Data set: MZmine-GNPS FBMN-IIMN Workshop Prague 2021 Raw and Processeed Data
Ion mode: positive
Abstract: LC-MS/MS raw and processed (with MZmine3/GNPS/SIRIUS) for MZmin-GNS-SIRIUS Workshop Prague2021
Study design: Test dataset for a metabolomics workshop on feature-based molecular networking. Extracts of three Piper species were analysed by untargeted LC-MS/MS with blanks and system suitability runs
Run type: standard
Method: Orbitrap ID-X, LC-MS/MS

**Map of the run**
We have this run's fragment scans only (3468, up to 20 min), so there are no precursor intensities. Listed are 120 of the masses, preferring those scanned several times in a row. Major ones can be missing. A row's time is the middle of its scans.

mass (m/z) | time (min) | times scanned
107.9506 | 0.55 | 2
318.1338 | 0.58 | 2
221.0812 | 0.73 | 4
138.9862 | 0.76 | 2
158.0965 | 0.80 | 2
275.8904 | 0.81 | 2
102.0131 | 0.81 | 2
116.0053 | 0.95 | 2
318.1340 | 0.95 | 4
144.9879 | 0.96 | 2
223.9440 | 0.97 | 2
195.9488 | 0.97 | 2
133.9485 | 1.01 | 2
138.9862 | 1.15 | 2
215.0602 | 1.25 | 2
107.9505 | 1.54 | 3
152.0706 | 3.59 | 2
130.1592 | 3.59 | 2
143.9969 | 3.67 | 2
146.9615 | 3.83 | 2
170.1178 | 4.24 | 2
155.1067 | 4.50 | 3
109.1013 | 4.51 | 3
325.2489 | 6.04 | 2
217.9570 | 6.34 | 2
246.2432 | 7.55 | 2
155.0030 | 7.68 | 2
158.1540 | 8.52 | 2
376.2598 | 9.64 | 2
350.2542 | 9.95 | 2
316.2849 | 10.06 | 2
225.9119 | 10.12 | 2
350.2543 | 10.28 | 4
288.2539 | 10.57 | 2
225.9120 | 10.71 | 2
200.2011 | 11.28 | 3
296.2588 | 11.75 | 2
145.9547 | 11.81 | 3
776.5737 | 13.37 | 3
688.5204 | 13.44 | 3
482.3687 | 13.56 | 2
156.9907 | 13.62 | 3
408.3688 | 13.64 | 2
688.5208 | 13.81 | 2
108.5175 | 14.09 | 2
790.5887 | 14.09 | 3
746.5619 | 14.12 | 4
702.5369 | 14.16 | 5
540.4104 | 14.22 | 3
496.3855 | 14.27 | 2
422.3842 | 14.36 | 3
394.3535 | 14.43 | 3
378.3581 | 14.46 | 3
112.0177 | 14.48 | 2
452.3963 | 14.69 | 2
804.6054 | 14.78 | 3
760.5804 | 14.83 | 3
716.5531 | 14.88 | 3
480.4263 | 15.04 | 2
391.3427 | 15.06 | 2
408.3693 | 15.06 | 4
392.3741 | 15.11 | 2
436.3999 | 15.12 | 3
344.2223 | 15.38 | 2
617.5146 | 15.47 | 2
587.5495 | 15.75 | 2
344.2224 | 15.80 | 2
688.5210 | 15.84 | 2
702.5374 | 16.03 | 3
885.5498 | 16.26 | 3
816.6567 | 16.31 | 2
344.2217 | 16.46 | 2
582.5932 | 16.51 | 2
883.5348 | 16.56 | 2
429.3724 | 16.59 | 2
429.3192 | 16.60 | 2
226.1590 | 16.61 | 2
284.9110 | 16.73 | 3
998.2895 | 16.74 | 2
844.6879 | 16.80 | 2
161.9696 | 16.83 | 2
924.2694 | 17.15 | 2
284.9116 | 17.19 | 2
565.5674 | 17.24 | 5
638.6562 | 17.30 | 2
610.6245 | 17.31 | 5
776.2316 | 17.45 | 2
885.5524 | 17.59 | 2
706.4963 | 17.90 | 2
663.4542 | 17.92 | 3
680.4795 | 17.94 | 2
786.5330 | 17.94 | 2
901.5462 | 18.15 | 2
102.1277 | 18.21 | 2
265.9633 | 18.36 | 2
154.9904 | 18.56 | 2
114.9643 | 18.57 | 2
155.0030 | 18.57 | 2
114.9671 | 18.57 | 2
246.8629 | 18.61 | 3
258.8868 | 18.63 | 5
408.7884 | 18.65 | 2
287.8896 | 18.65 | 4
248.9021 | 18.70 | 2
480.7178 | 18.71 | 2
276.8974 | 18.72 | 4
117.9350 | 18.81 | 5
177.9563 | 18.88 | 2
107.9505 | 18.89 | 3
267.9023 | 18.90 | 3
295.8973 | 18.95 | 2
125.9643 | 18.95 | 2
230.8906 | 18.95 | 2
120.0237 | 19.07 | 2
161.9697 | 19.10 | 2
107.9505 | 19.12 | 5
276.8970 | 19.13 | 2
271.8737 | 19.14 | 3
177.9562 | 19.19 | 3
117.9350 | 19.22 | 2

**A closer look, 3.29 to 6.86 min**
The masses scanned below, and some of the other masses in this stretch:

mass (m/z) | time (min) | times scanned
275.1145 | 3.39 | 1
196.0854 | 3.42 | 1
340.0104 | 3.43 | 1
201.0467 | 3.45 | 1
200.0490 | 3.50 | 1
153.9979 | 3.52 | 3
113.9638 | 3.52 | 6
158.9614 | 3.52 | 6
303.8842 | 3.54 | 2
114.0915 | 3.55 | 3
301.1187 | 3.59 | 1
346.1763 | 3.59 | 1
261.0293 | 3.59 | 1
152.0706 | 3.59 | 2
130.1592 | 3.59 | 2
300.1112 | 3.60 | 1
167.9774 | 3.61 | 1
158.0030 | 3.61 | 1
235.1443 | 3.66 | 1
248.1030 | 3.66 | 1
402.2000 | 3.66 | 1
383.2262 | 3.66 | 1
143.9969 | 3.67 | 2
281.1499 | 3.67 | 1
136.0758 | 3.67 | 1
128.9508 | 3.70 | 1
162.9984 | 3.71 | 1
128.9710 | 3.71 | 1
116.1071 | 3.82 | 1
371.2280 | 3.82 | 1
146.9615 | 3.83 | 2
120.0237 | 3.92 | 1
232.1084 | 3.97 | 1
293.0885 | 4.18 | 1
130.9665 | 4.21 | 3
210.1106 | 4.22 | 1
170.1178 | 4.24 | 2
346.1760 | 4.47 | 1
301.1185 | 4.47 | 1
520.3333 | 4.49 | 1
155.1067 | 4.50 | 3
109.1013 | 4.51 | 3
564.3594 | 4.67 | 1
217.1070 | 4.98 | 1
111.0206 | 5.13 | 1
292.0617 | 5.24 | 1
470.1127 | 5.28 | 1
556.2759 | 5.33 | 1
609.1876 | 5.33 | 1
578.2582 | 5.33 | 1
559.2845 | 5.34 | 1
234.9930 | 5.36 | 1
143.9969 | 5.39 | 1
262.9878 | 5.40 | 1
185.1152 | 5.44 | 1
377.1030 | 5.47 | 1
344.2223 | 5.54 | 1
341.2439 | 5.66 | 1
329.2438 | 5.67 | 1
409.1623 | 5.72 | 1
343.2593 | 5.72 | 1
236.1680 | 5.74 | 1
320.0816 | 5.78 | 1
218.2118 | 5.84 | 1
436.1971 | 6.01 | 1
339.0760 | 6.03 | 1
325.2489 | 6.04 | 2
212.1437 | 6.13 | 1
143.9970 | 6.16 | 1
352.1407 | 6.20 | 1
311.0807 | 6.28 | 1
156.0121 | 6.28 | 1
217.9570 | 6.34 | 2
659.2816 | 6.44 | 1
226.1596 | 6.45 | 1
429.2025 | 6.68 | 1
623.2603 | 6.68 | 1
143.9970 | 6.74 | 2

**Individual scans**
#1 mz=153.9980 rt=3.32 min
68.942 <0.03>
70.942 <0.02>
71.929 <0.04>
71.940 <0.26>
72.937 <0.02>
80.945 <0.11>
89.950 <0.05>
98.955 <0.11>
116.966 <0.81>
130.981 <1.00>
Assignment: Reads as inorganic or metal-containing ion.

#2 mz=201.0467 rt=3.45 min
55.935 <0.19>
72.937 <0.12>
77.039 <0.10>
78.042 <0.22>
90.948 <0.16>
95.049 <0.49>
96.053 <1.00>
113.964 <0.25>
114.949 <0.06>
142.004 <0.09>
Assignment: No formula scored well. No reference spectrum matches.

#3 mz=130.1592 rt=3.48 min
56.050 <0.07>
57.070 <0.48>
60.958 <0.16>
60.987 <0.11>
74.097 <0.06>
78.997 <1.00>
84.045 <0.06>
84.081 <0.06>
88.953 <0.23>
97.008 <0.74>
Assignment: Ion formula probably C8H20N+. Some main peaks are unassigned, so the spectrum may be mixed.

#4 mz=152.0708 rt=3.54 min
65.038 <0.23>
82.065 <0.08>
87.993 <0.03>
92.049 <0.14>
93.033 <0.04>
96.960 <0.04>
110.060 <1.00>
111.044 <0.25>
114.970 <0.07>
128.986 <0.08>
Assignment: [M+H]+ of C8H9NO2; probably Acetaminophen, CC(=O)Nc1ccc(O)cc1 or a near isomer. Class: Phenols.
Possible structures for C8H9NO2 [M+H]+ (probability):
Acetaminophen, CC(=O)Nc1ccc(O)cc1: 0.45
something else: 0.55
Peak formulas, by exact mass:
65.038 C5H5+ loss of C3H5NO2
82.065 C5H8N+ loss of C3H2O2
92.049 C6H6N+ loss of C2H4O2
93.033 C6H5O+ loss of C2H5NO
110.060 C6H8NO+ loss of C2H2O
111.044 C6H7O2+ loss of C2H3N

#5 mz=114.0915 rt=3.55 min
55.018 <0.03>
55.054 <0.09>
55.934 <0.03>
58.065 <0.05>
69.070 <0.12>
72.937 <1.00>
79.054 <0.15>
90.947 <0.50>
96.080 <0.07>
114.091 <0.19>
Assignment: Composition C6H12NO+; not identified further. Some main peaks are unassigned, so the spectrum may be mixed.

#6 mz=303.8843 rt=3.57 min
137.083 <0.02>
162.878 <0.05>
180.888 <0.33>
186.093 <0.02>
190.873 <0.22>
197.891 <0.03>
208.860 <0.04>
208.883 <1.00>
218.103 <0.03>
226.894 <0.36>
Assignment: Reads as inorganic or metal-containing ion.

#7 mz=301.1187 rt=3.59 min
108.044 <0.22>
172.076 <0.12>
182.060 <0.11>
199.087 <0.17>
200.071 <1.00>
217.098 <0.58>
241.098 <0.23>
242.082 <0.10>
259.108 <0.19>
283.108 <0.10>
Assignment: Composition C16H17N2O4+; not identified further.
Peak formulas, by exact mass:
108.044 C6H6NO+
172.076 C11H10NO+
182.060 C12H8NO+
199.087 C12H11N2O+
200.071 C12H10NO2+
217.098 C12H13N2O2+ loss of C4H4O2
241.098 C14H13N2O2+ loss of C2H4O2
242.082 C14H12NO3+ loss of C2H5NO
259.108 C14H15N2O3+ loss of C2H2O
283.108 C16H15N2O3+ loss of H2O

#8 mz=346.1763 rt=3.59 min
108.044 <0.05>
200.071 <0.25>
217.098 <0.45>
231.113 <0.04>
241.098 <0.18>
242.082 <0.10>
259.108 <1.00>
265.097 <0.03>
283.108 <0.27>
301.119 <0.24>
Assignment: Ion formula probably C18H24N3O4+.
Peak formulas, by exact mass:
108.044 C6H6NO+
200.071 C12H10NO2+
217.098 C12H13N2O2+
241.098 C14H13N2O2+
242.082 C14H12NO3+
259.108 C14H15N2O3+ loss of C4H9NO
283.108 C16H15N2O3+
301.119 C16H17N2O4+ loss of C2H7N

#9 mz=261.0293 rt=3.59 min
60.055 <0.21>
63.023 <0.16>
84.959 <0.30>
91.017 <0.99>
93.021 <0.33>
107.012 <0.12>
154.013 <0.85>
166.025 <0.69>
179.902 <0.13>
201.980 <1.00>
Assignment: Tentative formulas, best first: C7H9N4O5S+ 0.40. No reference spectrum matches.

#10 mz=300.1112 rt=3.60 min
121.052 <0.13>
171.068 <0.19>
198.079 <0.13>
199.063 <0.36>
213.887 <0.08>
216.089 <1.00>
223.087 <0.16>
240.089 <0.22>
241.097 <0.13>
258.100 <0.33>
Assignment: Losses from the precursor: C2H2O to 258.100, C2H4O2 to 240.089, C5H7NO3 to 171.068. No formula scored well. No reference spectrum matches.

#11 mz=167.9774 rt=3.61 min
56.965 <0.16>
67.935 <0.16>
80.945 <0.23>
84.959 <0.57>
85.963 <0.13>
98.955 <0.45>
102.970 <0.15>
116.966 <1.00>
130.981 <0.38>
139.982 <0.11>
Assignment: Reads as inorganic or metal-containing ion.

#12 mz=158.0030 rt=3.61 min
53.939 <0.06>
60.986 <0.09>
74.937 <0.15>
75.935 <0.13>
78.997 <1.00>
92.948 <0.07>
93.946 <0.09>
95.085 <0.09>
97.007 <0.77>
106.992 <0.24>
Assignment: No formula scored well. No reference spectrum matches.

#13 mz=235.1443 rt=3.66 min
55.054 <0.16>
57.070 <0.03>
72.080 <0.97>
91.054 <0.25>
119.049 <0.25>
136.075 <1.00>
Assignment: Tentatively 2-amino-3-(4-hydroxyphenyl)-1-pyrrolidin-1-ylpropan-1-one, NC(Cc1ccc(O)cc1)C(=O)N1CCCC1 (C13H18N2O2, [M+H]+). Class: Carboxylic acids and derivatives.
Possible structures for C13H18N2O2 [M+H]+ (probability):
2-amino-3-(4-hydroxyphenyl)-1-pyrrolidin-1-ylpropan-1-one, NC(Cc1ccc(O)cc1)C(=O)N1CCCC1: 0.50
something else: 0.50
Peak formulas, by exact mass:
55.054 C4H7+
72.080 C4H10N+
91.054 C7H7+
119.049 C8H7O+
136.075 C8H10NO+ loss of C5H9NO

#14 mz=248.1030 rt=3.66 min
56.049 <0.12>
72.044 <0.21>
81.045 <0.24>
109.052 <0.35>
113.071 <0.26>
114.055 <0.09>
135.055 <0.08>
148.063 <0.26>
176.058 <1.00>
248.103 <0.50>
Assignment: Ion C12H14N3O3+, likely [M+H]+ of C12H13N3O3; structure open.
Peak formulas, by exact mass:
56.049 C3H6N+
72.044 C3H6NO+
81.045 C4H5N2+
109.052 C6H7NO+•
113.071 C5H9N2O+
114.055 C5H8NO2+
135.055 C7H7N2O+
148.063 C8H8N2O+•
176.058 C9H8N2O2+•
248.103 C12H14N3O3+ (precursor)

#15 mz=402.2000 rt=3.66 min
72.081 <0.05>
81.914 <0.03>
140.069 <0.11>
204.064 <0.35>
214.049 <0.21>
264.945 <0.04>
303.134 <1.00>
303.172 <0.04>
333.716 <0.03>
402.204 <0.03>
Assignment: [M+Na]+ of C19H29N3O5; a weak lead is Val-tyr-val, CC(C)C(N)C(=O)NC(Cc1ccc(O)cc1)C(=O)NC(C(=O)O)C(C)C or something close to it.
Peak formulas, by exact mass:
72.081 C4H10N+
140.069 C5H11NNaO2+
204.064 C11H10NO3+
214.049 C12H8NO3+
303.134 C16H19N2O4+

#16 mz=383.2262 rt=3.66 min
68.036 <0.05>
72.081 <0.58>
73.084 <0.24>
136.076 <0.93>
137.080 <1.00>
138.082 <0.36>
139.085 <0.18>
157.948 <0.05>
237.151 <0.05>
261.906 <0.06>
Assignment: No formula scored well. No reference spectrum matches.

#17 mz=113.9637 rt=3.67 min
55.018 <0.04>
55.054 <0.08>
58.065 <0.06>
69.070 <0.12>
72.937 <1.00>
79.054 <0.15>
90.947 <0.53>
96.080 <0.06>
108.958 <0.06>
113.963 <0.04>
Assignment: Reads as iron adduct ion (FeC2H4NO+).

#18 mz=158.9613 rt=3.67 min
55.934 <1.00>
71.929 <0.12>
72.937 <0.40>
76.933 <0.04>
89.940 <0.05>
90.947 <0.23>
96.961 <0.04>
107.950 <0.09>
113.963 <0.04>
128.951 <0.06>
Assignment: Reads as salt cluster ion.

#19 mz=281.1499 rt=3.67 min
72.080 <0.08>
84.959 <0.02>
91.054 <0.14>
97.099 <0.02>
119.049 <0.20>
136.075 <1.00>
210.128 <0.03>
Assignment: Tyrosyl-Valine, CC(C)C(NC(=O)C(N)Cc1ccc(O)cc1)C(=O)O or a close isomer (C14H20N2O4, [M+H]+). Class: Carboxylic acids and derivatives.
Peak formulas, by exact mass:
72.080 C4H10N+
91.054 C7H7+
119.049 C8H7O+
136.075 C8H10NO+

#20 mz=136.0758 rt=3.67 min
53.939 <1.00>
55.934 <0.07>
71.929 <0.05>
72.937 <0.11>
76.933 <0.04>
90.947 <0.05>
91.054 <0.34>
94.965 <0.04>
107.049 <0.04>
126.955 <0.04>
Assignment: Composition C8H10NO+; not identified further. May be an in-source fragment. Some main peaks are unassigned, so the spectrum may be mixed.

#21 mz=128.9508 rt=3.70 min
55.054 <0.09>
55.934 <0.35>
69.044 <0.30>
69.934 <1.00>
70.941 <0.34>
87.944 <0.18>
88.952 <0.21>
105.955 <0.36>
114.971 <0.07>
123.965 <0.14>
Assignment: Reads as inorganic or metal-containing ion.

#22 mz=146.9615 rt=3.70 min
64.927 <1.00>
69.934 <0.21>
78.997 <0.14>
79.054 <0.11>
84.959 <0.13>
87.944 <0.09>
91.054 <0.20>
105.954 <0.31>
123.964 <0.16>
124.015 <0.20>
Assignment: Reads as inorganic or metal-containing ion. A better scan would help confirm this.

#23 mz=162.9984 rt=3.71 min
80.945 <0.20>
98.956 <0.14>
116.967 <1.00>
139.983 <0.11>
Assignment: Reads as inorganic or metal-containing ion.

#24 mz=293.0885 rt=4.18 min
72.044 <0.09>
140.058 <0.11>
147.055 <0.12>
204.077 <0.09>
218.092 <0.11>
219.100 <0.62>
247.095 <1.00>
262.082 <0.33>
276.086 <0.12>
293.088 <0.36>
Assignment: Ion C12H13N4O5+, likely [M+H]+ of C12H12N4O5; structure open.

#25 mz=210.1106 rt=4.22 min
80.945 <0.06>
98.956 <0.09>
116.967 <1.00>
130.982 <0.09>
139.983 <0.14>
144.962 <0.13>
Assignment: Ion formula probably C9H17NNaO3+. Another ion of the same compound would help confirm this. Some main peaks are unassigned, so the spectrum may be mixed.

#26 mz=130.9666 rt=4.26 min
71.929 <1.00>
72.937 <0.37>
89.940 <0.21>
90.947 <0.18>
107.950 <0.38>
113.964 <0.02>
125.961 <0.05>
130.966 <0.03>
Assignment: Reads as inorganic or metal-containing ion.

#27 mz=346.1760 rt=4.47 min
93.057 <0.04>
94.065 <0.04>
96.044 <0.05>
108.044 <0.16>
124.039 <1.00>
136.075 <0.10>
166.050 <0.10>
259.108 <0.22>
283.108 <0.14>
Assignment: Ion C18H24N3O4+, likely [M+NH4]+ of C18H20N2O4; structure open. Class: Benzene and substituted derivatives.
Peak formulas, by exact mass:
96.044 C5H6NO+
108.044 C6H6NO+
124.039 C6H6NO2+
136.075 C8H10NO+
166.050 C8H8NO3+
259.108 C14H15N2O3+ loss of C4H9NO
283.108 C16H15N2O3+

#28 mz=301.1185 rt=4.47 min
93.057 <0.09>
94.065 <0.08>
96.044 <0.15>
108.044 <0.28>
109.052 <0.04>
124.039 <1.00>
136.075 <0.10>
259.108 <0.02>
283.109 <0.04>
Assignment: Ion C16H17N2O4+, likely [M+H]+ of C16H16N2O4; structure open. Class: Benzene and substituted derivatives.
Possible structures for C16H16N2O4 [M+H]+ (probability):
N-[4-(5-acetamido-2-hydroxyphenoxy)phenyl]acetamide, CC(=O)Nc1ccc(Oc2cc(NC(C)=O)ccc2O)cc1: 0.17
N-[4-(4-acetamido-2-hydroxyphenoxy)phenyl]acetamide, CC(=O)Nc1ccc(Oc2ccc(NC(C)=O)cc2O)cc1: 0.13
CC(=O)Nc1ccc(Oc2ccc(NC(C)=O)c(O)c2)cc1 (in silico): 0.03
something else: 0.67
Peak formulas, by exact mass:
94.065 C6H8N+
96.044 C5H6NO+
108.044 C6H6NO+
124.039 C6H6NO2+
136.075 C8H10NO+

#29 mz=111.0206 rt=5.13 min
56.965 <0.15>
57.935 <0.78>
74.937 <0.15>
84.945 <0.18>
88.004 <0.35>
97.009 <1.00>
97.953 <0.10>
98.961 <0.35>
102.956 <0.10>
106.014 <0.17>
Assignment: Reads as inorganic or metal-containing ion.

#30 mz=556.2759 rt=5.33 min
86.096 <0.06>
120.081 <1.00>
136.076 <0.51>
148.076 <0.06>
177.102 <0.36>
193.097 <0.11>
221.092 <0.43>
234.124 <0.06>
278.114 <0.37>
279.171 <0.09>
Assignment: [M+H]+, C28H37N5O7, CC(C)CC(NC(=O)C(Cc1ccccc1)NC(=O)CNC(=O)CNC(=O)C(N)Cc1ccc(O)cc1)C(=O)O, Leu-enkephalin [level 2] Regioisomers cannot be ruled out by MS2. Class: Carboxylic acids and derivatives.
Peak formulas, by exact mass:
86.096 C5H12N+
120.081 C8H10N+
136.076 C8H10NO+
148.076 C9H10NO+
177.102 C10H13N2O+
193.097 C10H13N2O2+
221.092 C11H13N2O3+
234.124 C12H16N3O2+
278.114 C13H16N3O4+
279.171 C15H23N2O3+

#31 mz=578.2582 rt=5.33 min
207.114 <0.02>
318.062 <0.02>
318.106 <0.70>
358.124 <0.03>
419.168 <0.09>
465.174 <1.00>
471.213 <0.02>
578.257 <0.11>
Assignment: Elutes with scan 30, and together they fit one molecule, C28H37N5O7, as [M+H]+ there and [M+Na]+ here. Leu-enkephalin, CC(C)CC(NC(=O)C(Cc1ccccc1)NC(=O)CNC(=O)CNC(=O)C(N)Cc1ccc(O)cc1)C(=O)O or a close isomer (C28H37N5O7, [M+Na]+). Class: Polypeptides. Another ion of the same compound would help confirm this.

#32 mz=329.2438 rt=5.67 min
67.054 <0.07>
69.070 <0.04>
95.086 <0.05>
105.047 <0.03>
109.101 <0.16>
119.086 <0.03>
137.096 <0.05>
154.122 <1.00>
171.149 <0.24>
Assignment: Ion formula probably C17H33N2O4+.
Peak formulas, by exact mass:
67.054 C5H7+
95.086 C7H11+
109.101 C8H13+
137.096 C9H13O+
154.122 C9H16NO+
171.149 C9H19N2O+

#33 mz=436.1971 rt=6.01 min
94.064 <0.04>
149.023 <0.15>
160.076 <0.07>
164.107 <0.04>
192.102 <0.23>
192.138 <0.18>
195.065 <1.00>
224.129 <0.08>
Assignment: Ion C22H30NO8+, likely [M+H]+ of C22H29NO8; structure open.
Peak formulas, by exact mass:
94.064 C6H8N+
149.023 C8H5O3+
160.076 C10H10NO+
164.107 C10H14NO+
192.102 C11H14NO2+
192.138 C12H18NO+
195.065 C10H11O4+
224.129 C12H18NO3+

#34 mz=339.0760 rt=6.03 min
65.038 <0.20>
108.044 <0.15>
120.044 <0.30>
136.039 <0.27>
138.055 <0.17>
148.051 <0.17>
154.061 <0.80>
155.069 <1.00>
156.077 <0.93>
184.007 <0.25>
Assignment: Ion C13H15N4O5S+, likely [M+H]+ of C13H14N4O5S; structure open. Class: Benzene and substituted derivatives.
Possible structures for C13H14N4O5S [M+H]+ (probability):
COc1cc(NS(=O)(=O)c2ccc(NC=O)cc2)nc(OC)n1: 0.49
COc1cc(OC)nc(NS(=O)(=O)c2ccc(NC=O)cc2)n1 (in silico): 0.06
something else: 0.45
Peak formulas, by exact mass:
65.038 C5H5+
108.044 C6H6NO+
120.044 C7H6NO+
136.039 C7H6NO2+
138.055 C7H8NO2+
148.051 C7H6N3O+
154.061 C6H8N3O2+
156.077 C6H10N3O2+
184.007 C7H6NO3S+

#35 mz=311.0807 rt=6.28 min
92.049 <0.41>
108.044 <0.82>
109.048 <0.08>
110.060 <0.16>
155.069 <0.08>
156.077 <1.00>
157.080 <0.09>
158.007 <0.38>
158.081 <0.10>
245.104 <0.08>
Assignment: [M+H]+ of C12H14N4O4S. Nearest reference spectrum Sulfadimethoxine, COc1cc(NS(=O)(=O)c2ccc(N)cc2)nc(OC)n1; the fit is partial, so an isomer is as likely. Alternative with the same formula: Sulfadoxine (COc1ncnc(NS(=O)(=O)c2ccc(N)cc2)c1OC). Compound class: Benzenoids / Benzene and substituted derivatives.
Peak formulas, by exact mass:
92.049 C6H6N+
108.044 C6H6NO+
110.060 C6H8NO+
156.077 C6H10N3O2+
245.104 C12H13N4O2+ loss of H2O2S

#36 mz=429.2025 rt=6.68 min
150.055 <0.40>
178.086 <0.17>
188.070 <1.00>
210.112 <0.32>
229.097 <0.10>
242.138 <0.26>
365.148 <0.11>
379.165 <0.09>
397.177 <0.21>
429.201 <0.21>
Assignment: Ion C23H29N2O6+, likely [M+H]+ of C23H28N2O6; structure open. Class: Indoles and derivatives.
Peak formulas, by exact mass:
150.055 C8H8NO2+
178.086 C10H12NO2+
188.070 C11H10NO2+
210.112 C11H16NO3+
229.097 C13H13N2O2+
242.138 C12H20NO4+
365.148 C21H21N2O4+
379.165 C22H23N2O4+
397.177 C22H25N2O5+ loss of CH4O
429.201 C23H29N2O6+ (precursor)

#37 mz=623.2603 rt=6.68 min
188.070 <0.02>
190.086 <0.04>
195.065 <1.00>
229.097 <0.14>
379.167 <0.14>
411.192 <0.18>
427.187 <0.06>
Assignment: Ion C33H39N2O10+, likely [M+H]+ of C33H38N2O10; structure open.
Peak formulas, by exact mass:
190.086 C11H12NO2+
195.065 C10H11O4+
229.097 C13H13N2O2+
379.167 C27H23O2+

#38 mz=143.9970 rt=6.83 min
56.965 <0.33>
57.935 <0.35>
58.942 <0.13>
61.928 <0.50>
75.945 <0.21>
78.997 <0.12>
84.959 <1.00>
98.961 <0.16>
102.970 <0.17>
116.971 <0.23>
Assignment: Reads as inorganic or metal-containing ion.

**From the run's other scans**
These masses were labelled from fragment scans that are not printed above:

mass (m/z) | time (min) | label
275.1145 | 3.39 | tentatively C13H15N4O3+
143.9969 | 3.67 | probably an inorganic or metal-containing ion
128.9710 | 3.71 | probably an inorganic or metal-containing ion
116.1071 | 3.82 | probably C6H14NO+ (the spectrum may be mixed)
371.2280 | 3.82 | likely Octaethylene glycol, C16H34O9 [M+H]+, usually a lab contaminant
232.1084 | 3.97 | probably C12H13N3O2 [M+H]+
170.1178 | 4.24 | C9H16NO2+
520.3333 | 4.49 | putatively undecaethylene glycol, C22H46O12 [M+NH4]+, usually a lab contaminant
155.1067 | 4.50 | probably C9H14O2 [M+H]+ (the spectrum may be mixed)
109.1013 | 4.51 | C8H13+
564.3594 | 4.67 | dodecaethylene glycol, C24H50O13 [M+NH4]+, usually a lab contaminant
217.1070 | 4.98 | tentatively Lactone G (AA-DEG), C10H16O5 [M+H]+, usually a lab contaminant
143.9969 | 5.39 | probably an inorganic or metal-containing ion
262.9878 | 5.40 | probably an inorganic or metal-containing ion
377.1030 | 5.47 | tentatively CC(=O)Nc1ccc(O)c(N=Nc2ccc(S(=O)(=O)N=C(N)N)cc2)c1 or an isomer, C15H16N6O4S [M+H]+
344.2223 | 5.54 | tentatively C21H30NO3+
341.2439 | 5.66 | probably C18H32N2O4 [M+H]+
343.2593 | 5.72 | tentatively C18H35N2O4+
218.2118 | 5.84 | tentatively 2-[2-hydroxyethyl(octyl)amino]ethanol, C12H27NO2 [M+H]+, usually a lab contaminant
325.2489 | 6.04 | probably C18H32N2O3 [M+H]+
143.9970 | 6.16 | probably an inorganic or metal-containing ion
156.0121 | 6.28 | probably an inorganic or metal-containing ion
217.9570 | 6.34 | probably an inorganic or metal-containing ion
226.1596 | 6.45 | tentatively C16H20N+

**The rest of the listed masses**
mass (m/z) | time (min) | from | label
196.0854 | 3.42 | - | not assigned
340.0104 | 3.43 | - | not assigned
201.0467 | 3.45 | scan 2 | not assigned
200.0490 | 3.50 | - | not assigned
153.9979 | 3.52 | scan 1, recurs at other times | probably an inorganic or metal-containing ion (perhaps background, or a peak's tail)
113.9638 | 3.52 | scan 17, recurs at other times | probably an iron adduct ion (perhaps background, or a peak's tail)
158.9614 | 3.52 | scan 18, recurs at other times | probably a salt cluster ion (perhaps background, or a peak's tail)
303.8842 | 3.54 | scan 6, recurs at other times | probably an inorganic or metal-containing ion (perhaps background, or a peak's tail)
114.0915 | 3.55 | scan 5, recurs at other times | probably C6H12NO+ (the spectrum may be mixed) (perhaps background, or a peak's tail)
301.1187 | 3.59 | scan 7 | C16H17N2O4+
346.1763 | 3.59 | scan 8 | tentatively C18H24N3O4+
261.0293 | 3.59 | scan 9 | not assigned
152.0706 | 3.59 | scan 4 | likely Acetaminophen or an isomer, C8H9NO2 [M+H]+
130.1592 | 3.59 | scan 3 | tentatively C8H20N+ (the spectrum may be mixed)
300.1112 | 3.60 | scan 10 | not assigned
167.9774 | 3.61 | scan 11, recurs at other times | probably an inorganic or metal-containing ion (perhaps background, or a peak's tail)
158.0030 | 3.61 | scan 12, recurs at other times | not assigned (perhaps background, or a peak's tail)
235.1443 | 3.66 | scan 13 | tentatively 2-amino-3-(4-hydroxyphenyl)-1-pyrrolidin-1-ylpropan-1-one, C13H18N2O2 [M+H]+
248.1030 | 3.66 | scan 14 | probably C12H13N3O3 [M+H]+
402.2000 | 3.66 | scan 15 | tentatively Val-tyr-val or an isomer, C19H29N3O5 [M+Na]+
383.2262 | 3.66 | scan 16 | not assigned
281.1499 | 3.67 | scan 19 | Tyrosyl-Valine or an isomer, C14H20N2O4 [M+H]+
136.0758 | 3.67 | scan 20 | probably C8H10NO+ (the spectrum may be mixed)
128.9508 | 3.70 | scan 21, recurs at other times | probably an inorganic or metal-containing ion (perhaps background, or a peak's tail)
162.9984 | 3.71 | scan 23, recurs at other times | probably an inorganic or metal-containing ion (perhaps background, or a peak's tail)
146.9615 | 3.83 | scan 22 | probably an inorganic or metal-containing ion
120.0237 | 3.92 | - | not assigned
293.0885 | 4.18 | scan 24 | probably C12H12N4O5 [M+H]+
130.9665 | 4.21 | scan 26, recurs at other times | probably an inorganic or metal-containing ion (perhaps background, or a peak's tail)
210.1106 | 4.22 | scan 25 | tentatively C9H17NNaO3+ (the spectrum may be mixed)
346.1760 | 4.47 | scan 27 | probably C18H20N2O4 [M+NH4]+
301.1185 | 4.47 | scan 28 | probably C16H16N2O4 [M+H]+
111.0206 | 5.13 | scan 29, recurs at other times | probably an inorganic or metal-containing ion (perhaps background, or a peak's tail)
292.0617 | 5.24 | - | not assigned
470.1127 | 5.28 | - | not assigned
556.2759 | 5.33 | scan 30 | putatively Leu-enkephalin or an isomer, C28H37N5O7 [M+H]+, often an added standard
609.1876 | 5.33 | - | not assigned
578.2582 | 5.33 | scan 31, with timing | probably [M+Na]+ of the molecule that gives 556.2759 (putatively Leu-enkephalin or an isomer), often an added standard
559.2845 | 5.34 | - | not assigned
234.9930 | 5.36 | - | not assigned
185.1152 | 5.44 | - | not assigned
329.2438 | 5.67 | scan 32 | tentatively C17H33N2O4+
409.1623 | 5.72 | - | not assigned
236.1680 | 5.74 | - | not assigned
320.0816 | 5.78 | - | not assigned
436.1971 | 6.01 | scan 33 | probably C22H29NO8 [M+H]+
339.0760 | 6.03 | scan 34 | probably C13H14N4O5S [M+H]+
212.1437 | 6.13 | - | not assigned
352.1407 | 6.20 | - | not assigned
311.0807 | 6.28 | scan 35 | tentatively Sulfadimethoxine or an isomer, C12H14N4O4S [M+H]+, often an added standard
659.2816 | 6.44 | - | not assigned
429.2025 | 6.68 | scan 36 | probably C23H28N2O6 [M+H]+
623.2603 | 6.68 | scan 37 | probably C33H38N2O10 [M+H]+
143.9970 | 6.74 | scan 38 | probably an inorganic or metal-containing ion

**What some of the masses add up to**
- At 5.33 min, 2 masses probably come from one molecule, putatively Leu-enkephalin or an isomer (C28H37N5O7), often an added standard: 556.2759 [M+H]+ and 578.2582 [M+Na]+.